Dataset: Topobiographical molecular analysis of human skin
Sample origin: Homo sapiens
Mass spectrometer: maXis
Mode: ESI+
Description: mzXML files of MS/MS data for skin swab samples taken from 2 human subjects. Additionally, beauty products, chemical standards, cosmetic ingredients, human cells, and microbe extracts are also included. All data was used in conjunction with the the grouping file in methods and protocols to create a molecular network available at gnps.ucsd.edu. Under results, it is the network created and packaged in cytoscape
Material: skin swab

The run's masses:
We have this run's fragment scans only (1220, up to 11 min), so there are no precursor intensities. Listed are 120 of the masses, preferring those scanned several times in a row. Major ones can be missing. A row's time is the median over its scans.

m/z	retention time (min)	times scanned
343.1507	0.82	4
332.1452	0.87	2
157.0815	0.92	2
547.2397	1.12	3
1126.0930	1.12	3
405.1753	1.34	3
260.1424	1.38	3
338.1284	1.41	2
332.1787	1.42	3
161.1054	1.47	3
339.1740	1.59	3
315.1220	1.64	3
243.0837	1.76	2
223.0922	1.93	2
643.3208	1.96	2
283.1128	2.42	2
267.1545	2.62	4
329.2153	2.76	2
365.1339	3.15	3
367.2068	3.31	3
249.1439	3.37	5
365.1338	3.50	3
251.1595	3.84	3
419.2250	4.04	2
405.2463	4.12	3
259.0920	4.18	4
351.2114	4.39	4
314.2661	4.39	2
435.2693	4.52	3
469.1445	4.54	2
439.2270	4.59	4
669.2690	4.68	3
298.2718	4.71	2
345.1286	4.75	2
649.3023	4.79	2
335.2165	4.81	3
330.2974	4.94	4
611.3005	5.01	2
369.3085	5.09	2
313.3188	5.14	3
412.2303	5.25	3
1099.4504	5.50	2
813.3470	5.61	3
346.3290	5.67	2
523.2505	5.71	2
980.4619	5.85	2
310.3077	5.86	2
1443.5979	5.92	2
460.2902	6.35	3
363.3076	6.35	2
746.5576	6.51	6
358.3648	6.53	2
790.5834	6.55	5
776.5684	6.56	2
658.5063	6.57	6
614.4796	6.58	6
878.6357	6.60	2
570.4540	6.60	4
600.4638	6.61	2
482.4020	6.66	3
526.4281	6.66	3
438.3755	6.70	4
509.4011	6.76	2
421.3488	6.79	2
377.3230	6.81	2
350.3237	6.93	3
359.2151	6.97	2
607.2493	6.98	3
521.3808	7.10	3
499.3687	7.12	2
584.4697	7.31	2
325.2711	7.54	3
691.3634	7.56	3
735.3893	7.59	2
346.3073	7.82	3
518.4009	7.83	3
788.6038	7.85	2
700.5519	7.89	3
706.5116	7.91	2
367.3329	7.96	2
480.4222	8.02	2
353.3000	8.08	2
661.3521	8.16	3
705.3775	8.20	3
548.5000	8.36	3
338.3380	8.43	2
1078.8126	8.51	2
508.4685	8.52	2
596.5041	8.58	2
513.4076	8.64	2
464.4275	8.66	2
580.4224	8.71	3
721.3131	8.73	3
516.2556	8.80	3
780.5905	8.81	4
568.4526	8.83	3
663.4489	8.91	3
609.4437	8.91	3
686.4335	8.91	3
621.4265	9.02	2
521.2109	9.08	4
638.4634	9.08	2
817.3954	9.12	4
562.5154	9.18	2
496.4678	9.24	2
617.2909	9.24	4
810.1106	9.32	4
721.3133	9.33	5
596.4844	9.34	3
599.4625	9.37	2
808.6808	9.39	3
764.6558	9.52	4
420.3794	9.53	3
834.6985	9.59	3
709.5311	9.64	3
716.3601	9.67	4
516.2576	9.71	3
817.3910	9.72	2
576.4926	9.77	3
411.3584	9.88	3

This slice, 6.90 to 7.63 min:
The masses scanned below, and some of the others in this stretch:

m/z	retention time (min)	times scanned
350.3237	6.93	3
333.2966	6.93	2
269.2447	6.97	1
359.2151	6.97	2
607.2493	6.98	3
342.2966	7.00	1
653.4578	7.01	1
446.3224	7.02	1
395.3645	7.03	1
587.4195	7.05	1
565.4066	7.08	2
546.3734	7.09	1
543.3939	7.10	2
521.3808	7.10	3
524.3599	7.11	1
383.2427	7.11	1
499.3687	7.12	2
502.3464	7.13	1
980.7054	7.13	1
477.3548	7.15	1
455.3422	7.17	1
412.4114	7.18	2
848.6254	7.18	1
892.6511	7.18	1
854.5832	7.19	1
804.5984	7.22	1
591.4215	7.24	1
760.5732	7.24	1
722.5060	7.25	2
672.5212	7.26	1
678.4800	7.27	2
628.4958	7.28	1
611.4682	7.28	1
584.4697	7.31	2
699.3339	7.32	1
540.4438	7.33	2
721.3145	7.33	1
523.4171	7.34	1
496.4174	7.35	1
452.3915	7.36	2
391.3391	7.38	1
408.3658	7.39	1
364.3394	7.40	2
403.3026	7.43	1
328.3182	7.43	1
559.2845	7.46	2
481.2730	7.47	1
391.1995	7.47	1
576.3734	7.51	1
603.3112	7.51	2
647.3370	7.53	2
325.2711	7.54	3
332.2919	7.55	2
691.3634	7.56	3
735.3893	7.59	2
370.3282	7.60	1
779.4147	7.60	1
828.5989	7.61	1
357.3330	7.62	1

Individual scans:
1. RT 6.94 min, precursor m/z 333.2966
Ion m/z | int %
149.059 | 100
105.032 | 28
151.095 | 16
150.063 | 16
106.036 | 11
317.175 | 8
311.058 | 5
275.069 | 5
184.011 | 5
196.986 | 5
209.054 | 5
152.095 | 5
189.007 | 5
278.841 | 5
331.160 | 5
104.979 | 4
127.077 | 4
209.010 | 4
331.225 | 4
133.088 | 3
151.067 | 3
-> Ion formula probably C19H41O4+. This scan alone may not settle the call.

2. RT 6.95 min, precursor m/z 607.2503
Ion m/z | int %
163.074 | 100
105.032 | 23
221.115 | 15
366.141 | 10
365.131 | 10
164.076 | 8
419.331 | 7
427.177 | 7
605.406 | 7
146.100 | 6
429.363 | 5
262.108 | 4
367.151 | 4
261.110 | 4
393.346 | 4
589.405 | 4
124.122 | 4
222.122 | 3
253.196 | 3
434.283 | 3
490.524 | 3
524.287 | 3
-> Ion formula probably C34H39O10+. This ion alone may not settle the call.
Peak assignments: 427.177 C24H27O7+ (C10H12O3 lost) | 367.151 C22H23O5+ | 221.115 C13H17O3+ | 163.074 C10H11O2+ | 105.032 C7H5O+

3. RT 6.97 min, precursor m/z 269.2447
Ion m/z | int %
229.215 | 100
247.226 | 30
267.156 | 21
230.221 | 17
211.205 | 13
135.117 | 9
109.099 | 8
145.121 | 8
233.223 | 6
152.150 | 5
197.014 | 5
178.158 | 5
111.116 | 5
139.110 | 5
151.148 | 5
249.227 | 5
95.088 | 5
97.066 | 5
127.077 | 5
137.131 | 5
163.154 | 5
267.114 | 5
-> Ion formula probably C17H33O2+. This scan alone may not settle the call.
Peak assignments: 233.223 C17H29+ (2 H2O lost) | 229.215 C14H29O2+ (C3H4 lost) | 211.205 C14H27O+ (C3H6O lost) | 151.148 C11H19+ (C6H14O2 lost) | 145.121 C8H17O2+ (C9H16 lost) | 139.110 C9H15O+ (C8H18O lost) | 137.131 C10H17+ (C7H16O2 lost) | 135.117 C10H15+ | 111.116 C8H15+ (C9H18O2 lost) | 97.066 C6H9O+ (C11H24O lost)

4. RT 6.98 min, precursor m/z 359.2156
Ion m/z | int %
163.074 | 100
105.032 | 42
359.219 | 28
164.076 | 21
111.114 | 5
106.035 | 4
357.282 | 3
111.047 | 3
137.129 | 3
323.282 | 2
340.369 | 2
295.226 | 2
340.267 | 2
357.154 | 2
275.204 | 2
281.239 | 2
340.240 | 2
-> Ion formula probably C20H32NaO4+. This ion alone may not settle the call.
Peak assignments: 359.219 C20H32NaO4+ (precursor) | 163.074 C10H11O2+ (C10H21NaO2 lost) | 111.114 C8H15+

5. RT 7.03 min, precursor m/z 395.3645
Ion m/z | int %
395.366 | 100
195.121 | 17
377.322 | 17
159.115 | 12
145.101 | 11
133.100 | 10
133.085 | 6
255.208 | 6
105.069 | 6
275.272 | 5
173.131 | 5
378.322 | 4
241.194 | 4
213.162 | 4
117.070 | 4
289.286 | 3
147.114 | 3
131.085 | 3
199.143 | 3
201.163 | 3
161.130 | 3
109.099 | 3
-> Ion formula probably C29H47+. This scan alone may not settle the call.
Possible structures for C29H46 [M+H]+ (probability): CCC(C=CC(C)C1CCC2C3CC=C4C=CCCC4(C)C3CCC12C)C(C)C: 6% | CCC(C=CC(C)C1CCC2C3CC=C4CC=CCC4(C)C3CCC12C)C(C)C: 6% | C=CC(C=CC(C)C1CCC2C3CC=C4CCCCC4(C)C3CCC12C)C(C)C: 4% | CC=C(CCC(C)C1CCC2C3CC=C4C=CCCC4(C)C3CCC12C)C(C)C: 4% | something else: 80%
Peak assignments: 395.366 C29H47+ (precursor) | 289.286 C21H37+ (C8H10 lost) | 275.272 C20H35+ (C9H12 lost) | 255.208 C19H27+ (C10H20 lost) | 241.194 C18H25+ (C11H22 lost) | 213.162 C16H21+ (C13H26 lost) | 201.163 C15H21+ (C14H26 lost) | 173.131 C13H17+ | 161.130 C12H17+ | 159.115 C12H15+ | 147.114 C11H15+ | 145.101 C11H13+ | 133.100 C10H13+ | 131.085 C10H11+ | 117.070 C9H9+ | 105.069 C8H9+

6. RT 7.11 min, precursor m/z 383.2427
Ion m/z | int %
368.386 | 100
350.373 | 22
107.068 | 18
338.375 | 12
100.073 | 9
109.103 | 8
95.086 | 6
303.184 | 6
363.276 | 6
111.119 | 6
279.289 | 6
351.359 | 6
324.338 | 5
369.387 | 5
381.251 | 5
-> Ion formula probably C18H39O6S+. This scan alone may not settle the call. Much of the strong signal is not assigned to this ion.

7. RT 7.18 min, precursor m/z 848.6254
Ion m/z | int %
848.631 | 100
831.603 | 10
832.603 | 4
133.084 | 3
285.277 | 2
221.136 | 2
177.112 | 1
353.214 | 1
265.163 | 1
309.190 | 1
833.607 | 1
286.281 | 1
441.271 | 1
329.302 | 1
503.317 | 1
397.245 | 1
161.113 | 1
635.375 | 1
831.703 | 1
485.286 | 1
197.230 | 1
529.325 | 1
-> The ion is C42H90NO15+. Likely class: Organooxygen compounds. This scan alone may not settle the call.
Peak assignments: 848.631 C42H90NO15+ (precursor) | 832.603 C41H86NO15+ (CH4 lost) | 831.603 C42H87O15+ (NH3 lost) | 635.375 C28H59O15+ | 353.214 C16H33O8+ | 329.302 C20H41O3+ | 309.190 C14H29O7+ | 285.277 C18H37O2+ | 265.163 C12H25O6+ | 221.136 C10H21O5+ | 177.112 C8H17O4+ | 133.084 C6H13O3+

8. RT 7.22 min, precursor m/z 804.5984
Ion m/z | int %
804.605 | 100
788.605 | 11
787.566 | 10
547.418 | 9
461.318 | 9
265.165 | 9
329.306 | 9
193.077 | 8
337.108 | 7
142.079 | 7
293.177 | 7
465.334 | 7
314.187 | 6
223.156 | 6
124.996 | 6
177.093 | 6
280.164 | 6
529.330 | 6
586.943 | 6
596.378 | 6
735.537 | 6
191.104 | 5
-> The ion is C40H86NO14+. Likely class: Organooxygen compounds. This scan alone may not settle the call.
Peak assignments: 804.605 C40H86NO14+ (precursor) | 787.566 C40H83O14+ (NH3 lost) | 314.187 C23H24N+ | 265.165 C12H25O6+ | 191.104 C12H15O2+

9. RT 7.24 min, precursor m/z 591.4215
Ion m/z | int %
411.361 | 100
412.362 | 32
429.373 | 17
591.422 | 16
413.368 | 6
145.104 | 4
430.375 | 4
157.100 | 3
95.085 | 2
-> Tentatively CCC(CCC(C)C1CCC2C3C(=O)C=C4CC(OC5OC(CO)C(O)C(O)C5O)CCC4(C)C3CCC12C)C(C)C or a related isomer (C35H58O7, [M+H]+). Likely class: Steroids and steroid derivatives.
Peak assignments: 591.422 C35H59O7+ (precursor) | 429.373 C29H49O2+ (C6H10O5 lost) | 411.361 C29H47O+ (C6H12O6 lost)

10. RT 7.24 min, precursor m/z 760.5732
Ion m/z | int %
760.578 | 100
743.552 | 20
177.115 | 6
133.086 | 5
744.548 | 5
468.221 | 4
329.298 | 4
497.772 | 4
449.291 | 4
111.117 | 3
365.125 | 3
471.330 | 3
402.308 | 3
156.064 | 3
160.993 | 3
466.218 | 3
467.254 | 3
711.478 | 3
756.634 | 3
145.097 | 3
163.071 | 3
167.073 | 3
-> Ion formula probably C38H82NO13+. This scan alone may not settle the call.

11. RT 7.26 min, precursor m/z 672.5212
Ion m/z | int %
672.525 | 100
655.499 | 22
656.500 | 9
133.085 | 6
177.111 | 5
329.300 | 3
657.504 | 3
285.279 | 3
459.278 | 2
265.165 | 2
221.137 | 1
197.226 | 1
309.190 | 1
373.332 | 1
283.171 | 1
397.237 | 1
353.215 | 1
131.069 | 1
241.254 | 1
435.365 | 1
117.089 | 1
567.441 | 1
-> Ion C34H74NO11+, likely [M+NH4]+ of C34H70O11; structure open. Likely class: Organooxygen compounds.
Possible structures for C34H70O11 [M+NH4]+ (probability): CCCCCCCCCCCCCCOCCOCCOCCOCCOCCOCCOCCOCCOCCOCCO: 45% | something else: 55%
Peak assignments: 672.525 C34H74NO11+ (precursor) | 655.499 C34H71O11+ (NH3 lost) | 459.278 C20H43O11+ | 353.215 C16H33O8+ | 329.300 C20H41O3+ | 309.190 C14H29O7+ | 285.279 C18H37O2+ | 283.171 C12H27O7+ | 265.165 C12H25O6+ | 221.137 C10H21O5+ | 197.226 C14H29+ | 177.111 C8H17O4+ | 133.085 C6H13O3+ | 131.069 C6H11O3+

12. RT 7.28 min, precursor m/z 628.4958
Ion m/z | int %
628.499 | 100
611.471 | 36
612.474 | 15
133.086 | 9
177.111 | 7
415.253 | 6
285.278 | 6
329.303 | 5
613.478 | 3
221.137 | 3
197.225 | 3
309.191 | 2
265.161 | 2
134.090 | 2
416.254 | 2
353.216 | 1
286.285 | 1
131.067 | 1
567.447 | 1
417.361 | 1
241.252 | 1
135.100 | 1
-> Tentatively CCCCCCCCCCCCCCOCCOCCOCCOCCOCCOCCOCCOCCOCCO or a related isomer (C32H66O10, [M+NH4]+). Likely class: Organooxygen compounds.
Peak assignments: 628.499 C32H70NO10+ (precursor) | 611.471 C32H67O10+ (NH3 lost) | 415.253 C18H39O10+ | 329.303 C20H41O3+ | 309.191 C14H29O7+ | 285.278 C18H37O2+ | 265.161 C12H25O6+ | 221.137 C10H21O5+ | 197.225 C14H29+ | 177.111 C8H17O4+ | 133.086 C6H13O3+

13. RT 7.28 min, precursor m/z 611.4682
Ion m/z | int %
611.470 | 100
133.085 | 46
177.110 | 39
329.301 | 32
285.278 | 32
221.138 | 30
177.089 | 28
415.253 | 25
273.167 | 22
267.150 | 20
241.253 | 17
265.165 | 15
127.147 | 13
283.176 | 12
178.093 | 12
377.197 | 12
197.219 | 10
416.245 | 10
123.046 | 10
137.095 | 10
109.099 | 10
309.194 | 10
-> Elutes with scan 12, and the two masses fit one molecule, C32H66O10, as [M+NH4]+ there and [M+H]+ here. So this ion is probably C32H67O10+.
Possible structures for C32H66O10 [M+H]+ (probability): CCCCCCCCCCCCCCOCCOCCOCCOCCOCCOCCOCCOCCOCCO: 38% | CC(C)(C)OCCCCCCCCCCCCOCCOCCOCCOCCOCCOCCOCCOCCO: 6% | CCCCCCCCCCCCOCCCCOCCOCCOCCOCCOCCOCCOCCOCCO: 5% | CCCCCCCCCCCCOCCC(C)OCCOCCOCCOCCOCCOCCOCCOCCO: 4% | something else: 47%
Peak assignments: 611.470 C32H67O10+ (precursor) | 415.253 C18H39O10+ (C14H28 lost) | 329.301 C20H41O3+ | 285.278 C18H37O2+ | 283.176 C12H27O7+ | 273.167 C14H25O5+ | 265.165 C12H25O6+ | 241.253 C16H33O+ | 221.138 C10H21O5+ | 177.110 C8H17O4+ | 177.089 C11H13O2+ | 137.095 C9H13O+ | 133.085 C6H13O3+ | 127.147 C9H19+ | 109.099 C8H13+

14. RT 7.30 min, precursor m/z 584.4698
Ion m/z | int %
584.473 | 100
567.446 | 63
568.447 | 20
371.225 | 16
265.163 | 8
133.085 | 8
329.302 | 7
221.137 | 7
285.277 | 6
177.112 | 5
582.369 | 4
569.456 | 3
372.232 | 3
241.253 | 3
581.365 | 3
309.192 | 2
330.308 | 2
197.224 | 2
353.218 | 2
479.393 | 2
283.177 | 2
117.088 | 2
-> Tentatively CCCCCCCCCCCCCCOCCOCCOCCOCCOCCOCCOCCOCCO or a related isomer (C30H62O9, [M+NH4]+). Likely class: Organooxygen compounds.
Peak assignments: 584.473 C30H66NO9+ (precursor) | 567.446 C30H63O9+ (NH3 lost) | 371.225 C16H35O9+ | 285.277 C18H37O2+ | 265.163 C12H25O6+ | 241.253 C16H33O+ | 221.137 C10H21O5+ | 177.112 C8H17O4+ | 133.085 C6H13O3+

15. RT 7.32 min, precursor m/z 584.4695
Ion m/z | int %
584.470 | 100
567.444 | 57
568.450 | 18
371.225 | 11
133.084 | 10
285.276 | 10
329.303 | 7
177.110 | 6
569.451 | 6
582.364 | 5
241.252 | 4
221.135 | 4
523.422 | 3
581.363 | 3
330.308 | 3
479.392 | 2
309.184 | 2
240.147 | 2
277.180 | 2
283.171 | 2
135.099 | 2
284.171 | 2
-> Tentatively CCCCCCCCCCCCCCOCCOCCOCCOCCOCCOCCOCCOCCO or a related isomer (C30H62O9, [M+NH4]+). Likely class: Organooxygen compounds.
Peak assignments: 567.444 C30H63O9+ (NH3 lost) | 523.422 C28H59O8+ (C2H7NO lost) | 479.392 C26H55O7+ (C4H11NO2 lost) | 371.225 C16H35O9+ | 285.276 C18H37O2+ | 241.252 C16H33O+ | 221.135 C10H21O5+ | 177.110 C8H17O4+ | 133.084 C6H13O3+

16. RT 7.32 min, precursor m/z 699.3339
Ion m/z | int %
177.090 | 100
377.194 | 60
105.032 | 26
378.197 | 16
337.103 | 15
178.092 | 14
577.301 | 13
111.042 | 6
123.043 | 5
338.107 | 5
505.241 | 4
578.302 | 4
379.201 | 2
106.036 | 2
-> Ion formula probably C38H51O12+. This ion alone may not settle the call.
Peak assignments: 577.301 C31H45O10+ (C7H6O2 lost) | 377.194 C21H29O6+ | 177.090 C11H13O2+ | 123.043 C7H7O2+ | 111.042 C6H7O2+ | 105.032 C7H5O+

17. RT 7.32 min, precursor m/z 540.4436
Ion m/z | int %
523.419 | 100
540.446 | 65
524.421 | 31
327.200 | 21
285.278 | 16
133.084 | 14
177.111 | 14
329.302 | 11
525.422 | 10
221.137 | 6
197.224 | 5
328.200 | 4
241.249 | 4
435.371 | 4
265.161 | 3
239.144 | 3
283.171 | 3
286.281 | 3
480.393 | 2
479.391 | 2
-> Tentatively CCCCCCCCCCCCCCOCCOCCOCCOCCOCCOCCOCCO or a related isomer (C28H58O8, [M+NH4]+).
Peak assignments: 540.446 C28H62NO8+ (precursor) | 523.419 C28H59O8+ (NH3 lost) | 327.200 C14H31O8+ | 285.278 C18H37O2+ | 197.224 C14H29+

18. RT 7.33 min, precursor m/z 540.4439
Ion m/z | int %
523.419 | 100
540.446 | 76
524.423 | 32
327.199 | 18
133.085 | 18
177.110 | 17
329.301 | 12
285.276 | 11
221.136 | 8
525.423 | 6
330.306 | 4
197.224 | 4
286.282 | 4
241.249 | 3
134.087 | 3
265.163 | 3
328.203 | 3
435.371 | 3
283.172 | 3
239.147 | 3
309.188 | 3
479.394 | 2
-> Tentatively CCCCCCCCCCCCCCOCCOCCOCCOCCOCCOCCOCCO or a related isomer (C28H58O8, [M+NH4]+).
Peak assignments: 540.446 C28H62NO8+ (precursor) | 523.419 C28H59O8+ (NH3 lost) | 327.199 C14H31O8+ | 285.276 C18H37O2+

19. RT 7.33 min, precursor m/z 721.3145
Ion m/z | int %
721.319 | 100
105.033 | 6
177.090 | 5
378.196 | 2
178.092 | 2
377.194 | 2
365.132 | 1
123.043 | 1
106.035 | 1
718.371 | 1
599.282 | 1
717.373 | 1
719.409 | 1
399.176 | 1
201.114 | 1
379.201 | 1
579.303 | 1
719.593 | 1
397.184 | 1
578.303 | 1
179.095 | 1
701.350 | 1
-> Ion C38H50NaO12+, likely [M+Na]+ of C38H50O12; structure open. This scan alone may not settle the call.
Peak assignments: 721.319 C38H50NaO12+ (precursor) | 579.303 C36H44NaO5+ (C2H6O7 lost) | 177.090 C11H13O2+ | 123.043 C7H7O2+ | 105.033 C7H5O+

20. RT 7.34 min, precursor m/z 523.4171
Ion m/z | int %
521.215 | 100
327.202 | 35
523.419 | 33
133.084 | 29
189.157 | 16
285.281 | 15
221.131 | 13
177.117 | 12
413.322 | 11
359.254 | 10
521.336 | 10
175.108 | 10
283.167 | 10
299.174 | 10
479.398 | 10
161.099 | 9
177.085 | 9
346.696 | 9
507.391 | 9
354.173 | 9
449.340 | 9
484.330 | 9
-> Appears at about the same time as scan 17, and together they fit one molecule, C28H58O8, as [M+NH4]+ there and [M+H]+ here. So this ion is probably C28H59O8+.

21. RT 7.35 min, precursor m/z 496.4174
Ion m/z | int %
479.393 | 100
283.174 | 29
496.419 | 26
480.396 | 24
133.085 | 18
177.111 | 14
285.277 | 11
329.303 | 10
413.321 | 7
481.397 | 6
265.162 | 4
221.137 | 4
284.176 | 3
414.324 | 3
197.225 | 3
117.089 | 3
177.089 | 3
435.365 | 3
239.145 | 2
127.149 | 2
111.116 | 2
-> Tentatively 3,6,9,12,15,18-Hexaoxadotriacontan-1-ol, CCCCCCCCCCCCCCOCCOCCOCCOCCOCCOCCO or a related isomer (C26H54O7, [M+NH4]+). Likely class: Organooxygen compounds.
Peak assignments: 496.419 C26H58NO7+ (precursor) | 479.393 C26H55O7+ (NH3 lost) | 283.174 C12H27O7+ | 265.162 C12H25O6+

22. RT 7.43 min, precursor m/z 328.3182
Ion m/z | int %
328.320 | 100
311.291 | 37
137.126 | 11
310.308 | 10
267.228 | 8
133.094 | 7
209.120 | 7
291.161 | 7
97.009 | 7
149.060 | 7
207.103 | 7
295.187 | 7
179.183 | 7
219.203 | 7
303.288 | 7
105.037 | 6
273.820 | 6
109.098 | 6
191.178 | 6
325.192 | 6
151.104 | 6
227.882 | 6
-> Ion formula probably C20H42NO2+.

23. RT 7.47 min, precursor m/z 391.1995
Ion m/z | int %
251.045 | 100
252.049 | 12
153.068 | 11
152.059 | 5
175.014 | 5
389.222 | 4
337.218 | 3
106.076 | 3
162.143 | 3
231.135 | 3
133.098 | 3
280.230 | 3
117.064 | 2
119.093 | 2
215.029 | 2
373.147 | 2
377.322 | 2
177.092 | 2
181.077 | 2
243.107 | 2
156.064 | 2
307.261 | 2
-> Ion C22H32O4P+, likely [M+H]+ of C22H31O4P; structure open. Likely class: Organic phosphoric acids and derivatives.
Peak assignments: 251.045 C12H12O4P+ (C10H20 lost) | 175.014 C6H8O4P+

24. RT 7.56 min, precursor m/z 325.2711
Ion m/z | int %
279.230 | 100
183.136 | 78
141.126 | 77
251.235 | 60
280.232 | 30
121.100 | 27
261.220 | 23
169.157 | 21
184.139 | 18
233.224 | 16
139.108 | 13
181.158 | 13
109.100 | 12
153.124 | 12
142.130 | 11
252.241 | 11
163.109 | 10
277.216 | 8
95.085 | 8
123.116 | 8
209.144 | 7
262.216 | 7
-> Ion C20H37O3+, likely [M+H]+ of C20H36O3; structure open. This scan alone may not settle the call.
Peak assignments: 279.230 C18H31O2+ (C2H6O lost) | 277.216 C18H29O2+ | 261.220 C18H29O+ | 251.235 C17H31O+ (C3H6O2 lost) | 233.224 C17H29+ (C3H8O3 lost) | 183.136 C11H19O2+ (C9H18O lost) | 181.158 C12H21O+ (C8H16O2 lost) | 169.157 C11H21O+ (C9H16O2 lost) | 141.126 C9H17O+ (C11H20O2 lost) | 123.116 C9H15+ | 121.100 C9H13+ | 109.100 C8H13+ | 95.085 C7H11+

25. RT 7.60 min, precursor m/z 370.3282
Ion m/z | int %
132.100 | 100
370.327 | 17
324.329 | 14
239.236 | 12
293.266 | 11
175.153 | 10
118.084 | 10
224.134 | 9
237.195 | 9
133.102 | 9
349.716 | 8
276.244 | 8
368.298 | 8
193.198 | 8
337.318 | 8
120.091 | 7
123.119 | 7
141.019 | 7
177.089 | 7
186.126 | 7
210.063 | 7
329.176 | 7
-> Ion formula probably C22H44NO3+.
Peak assignments: 370.327 C22H44NO3+ (precursor) | 239.236 C16H31O+ (C6H13NO2 lost) | 132.100 C6H14NO2+ | 118.084 C5H12NO2+

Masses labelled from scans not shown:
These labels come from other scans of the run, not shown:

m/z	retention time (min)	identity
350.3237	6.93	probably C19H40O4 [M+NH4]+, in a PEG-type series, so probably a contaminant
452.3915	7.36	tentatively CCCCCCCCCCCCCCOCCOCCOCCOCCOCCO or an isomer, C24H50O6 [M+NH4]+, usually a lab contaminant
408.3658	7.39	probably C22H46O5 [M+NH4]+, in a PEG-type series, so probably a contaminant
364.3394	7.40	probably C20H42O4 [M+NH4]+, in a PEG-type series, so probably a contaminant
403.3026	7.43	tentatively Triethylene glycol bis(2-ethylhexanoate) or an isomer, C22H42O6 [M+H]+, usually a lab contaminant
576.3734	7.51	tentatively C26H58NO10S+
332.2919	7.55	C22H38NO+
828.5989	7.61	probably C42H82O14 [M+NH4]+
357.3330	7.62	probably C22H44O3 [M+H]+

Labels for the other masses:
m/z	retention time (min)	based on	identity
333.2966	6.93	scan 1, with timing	probably [M+H]+ of the molecule that gives 350.3237 (C19H40O4), in a PEG-type series, so probably a contaminant
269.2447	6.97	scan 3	tentatively C17H33O2+
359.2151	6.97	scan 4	tentatively C20H32NaO4+
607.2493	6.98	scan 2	tentatively C34H39O10+
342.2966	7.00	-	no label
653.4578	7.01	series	probably an ethoxylated polymer, one of a series 44.026 Da apart in neutral mass
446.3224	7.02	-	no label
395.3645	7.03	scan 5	tentatively C29H47+
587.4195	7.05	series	probably an ethoxylated polymer, one of a series 44.026 Da apart in neutral mass
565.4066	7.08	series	probably an ethoxylated polymer, one of a series 44.026 Da apart in neutral mass
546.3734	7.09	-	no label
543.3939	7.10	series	probably an ethoxylated polymer, one of a series 44.026 Da apart in neutral mass
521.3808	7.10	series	probably an ethoxylated polymer, one of a series 44.026 Da apart in neutral mass
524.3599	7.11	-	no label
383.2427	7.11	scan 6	tentatively C18H39O6S+ (the spectrum may be mixed)
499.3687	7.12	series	probably an ethoxylated polymer, one of a series 44.026 Da apart in neutral mass
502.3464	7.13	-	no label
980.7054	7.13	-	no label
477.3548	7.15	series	probably an ethoxylated polymer, one of a series 44.026 Da apart in neutral mass
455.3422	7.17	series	probably an ethoxylated polymer, one of a series 44.026 Da apart in neutral mass
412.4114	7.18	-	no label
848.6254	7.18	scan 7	probably C42H90NO15+
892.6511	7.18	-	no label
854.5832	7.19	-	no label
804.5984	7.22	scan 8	probably C40H86NO14+
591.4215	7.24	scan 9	tentatively CCC(CCC(C)C1CCC2C3C(=O)C=C4CC(OC5OC(CO)C(O)C(O)C5O)CCC4(C)C3CCC12C)C(C)C or an isomer, C35H58O7 [M+H]+
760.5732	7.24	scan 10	tentatively C38H82NO13+
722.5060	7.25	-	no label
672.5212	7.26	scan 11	probably C34H70O11 [M+NH4]+, in a PEG-type series, so probably a contaminant
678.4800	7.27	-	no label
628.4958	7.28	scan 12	tentatively CCCCCCCCCCCCCCOCCOCCOCCOCCOCCOCCOCCOCCOCCO or an isomer, C32H66O10 [M+NH4]+, usually a lab contaminant
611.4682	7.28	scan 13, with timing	probably [M+H]+ of the molecule that gives 628.4958 (tentatively CCCCCCCCCCCCCCOCCOCCOCCOCCOCCOCCOCCOCCOCCO or an isomer), usually a lab contaminant
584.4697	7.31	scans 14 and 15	tentatively CCCCCCCCCCCCCCOCCOCCOCCOCCOCCOCCOCCOCCO or an isomer, C30H62O9 [M+NH4]+, usually a lab contaminant
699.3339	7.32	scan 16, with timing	probably [M+H]+ of the molecule that gives 721.3145 (C38H50O12)
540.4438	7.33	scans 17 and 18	tentatively CCCCCCCCCCCCCCOCCOCCOCCOCCOCCOCCOCCO or an isomer, C28H58O8 [M+NH4]+, usually a lab contaminant
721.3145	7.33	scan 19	probably C38H50O12 [M+Na]+
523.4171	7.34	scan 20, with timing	probably [M+H]+ of the molecule that gives 540.4438 (tentatively CCCCCCCCCCCCCCOCCOCCOCCOCCOCCOCCOCCO or an isomer), usually a lab contaminant
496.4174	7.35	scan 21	tentatively 3,6,9,12,15,18-Hexaoxadotriacontan-1-ol or an isomer, C26H54O7 [M+NH4]+, usually a lab contaminant
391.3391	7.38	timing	probably [M+H]+ of the molecule that gives 408.3658 (C22H46O5), in a PEG-type series, so probably a contaminant
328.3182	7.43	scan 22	tentatively C20H42NO2+
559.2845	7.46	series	probably an ethoxylated polymer, one of a series 44.026 Da apart in neutral mass
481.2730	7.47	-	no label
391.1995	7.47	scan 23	probably C22H31O4P [M+H]+
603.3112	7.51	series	probably an ethoxylated polymer, one of a series 44.026 Da apart in neutral mass
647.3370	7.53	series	probably an ethoxylated polymer, one of a series 44.026 Da apart in neutral mass
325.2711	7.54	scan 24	probably C20H36O3 [M+H]+
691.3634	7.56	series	probably an ethoxylated polymer, one of a series 44.026 Da apart in neutral mass
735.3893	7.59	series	probably an ethoxylated polymer, one of a series 44.026 Da apart in neutral mass
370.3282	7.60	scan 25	tentatively C22H44NO3+
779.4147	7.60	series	probably an ethoxylated polymer, one of a series 44.026 Da apart in neutral mass

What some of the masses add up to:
- At 6.93 min, 2 masses probably come from one molecule, C19H40O4, in a PEG-type series, so probably a contaminant: 350.3237 [M+NH4]+ and 333.2966 [M+H]+.
- At 7.28 min, 2 masses probably come from one molecule, tentatively CCCCCCCCCCCCCCOCCOCCOCCOCCOCCOCCOCCOCCOCCO or an isomer (C32H66O10), usually a lab contaminant: 628.4958 [M+NH4]+ and 611.4682 [M+H]+.
- At 7.33 min, 2 masses probably come from one molecule, tentatively CCCCCCCCCCCCCCOCCOCCOCCOCCOCCOCCOCCO or an isomer (C28H58O8), usually a lab contaminant: 540.4438 [M+NH4]+ and 523.4171 [M+H]+.
- At 7.33 min, 2 masses probably come from one molecule, C38H50O12: 721.3145 [M+Na]+ and 699.3339 [M+H]+.
- At 7.39 min, 2 masses probably come from one molecule, C22H46O5, in a PEG-type series, so probably a contaminant: 408.3658 [M+NH4]+ and 391.3391 [M+H]+.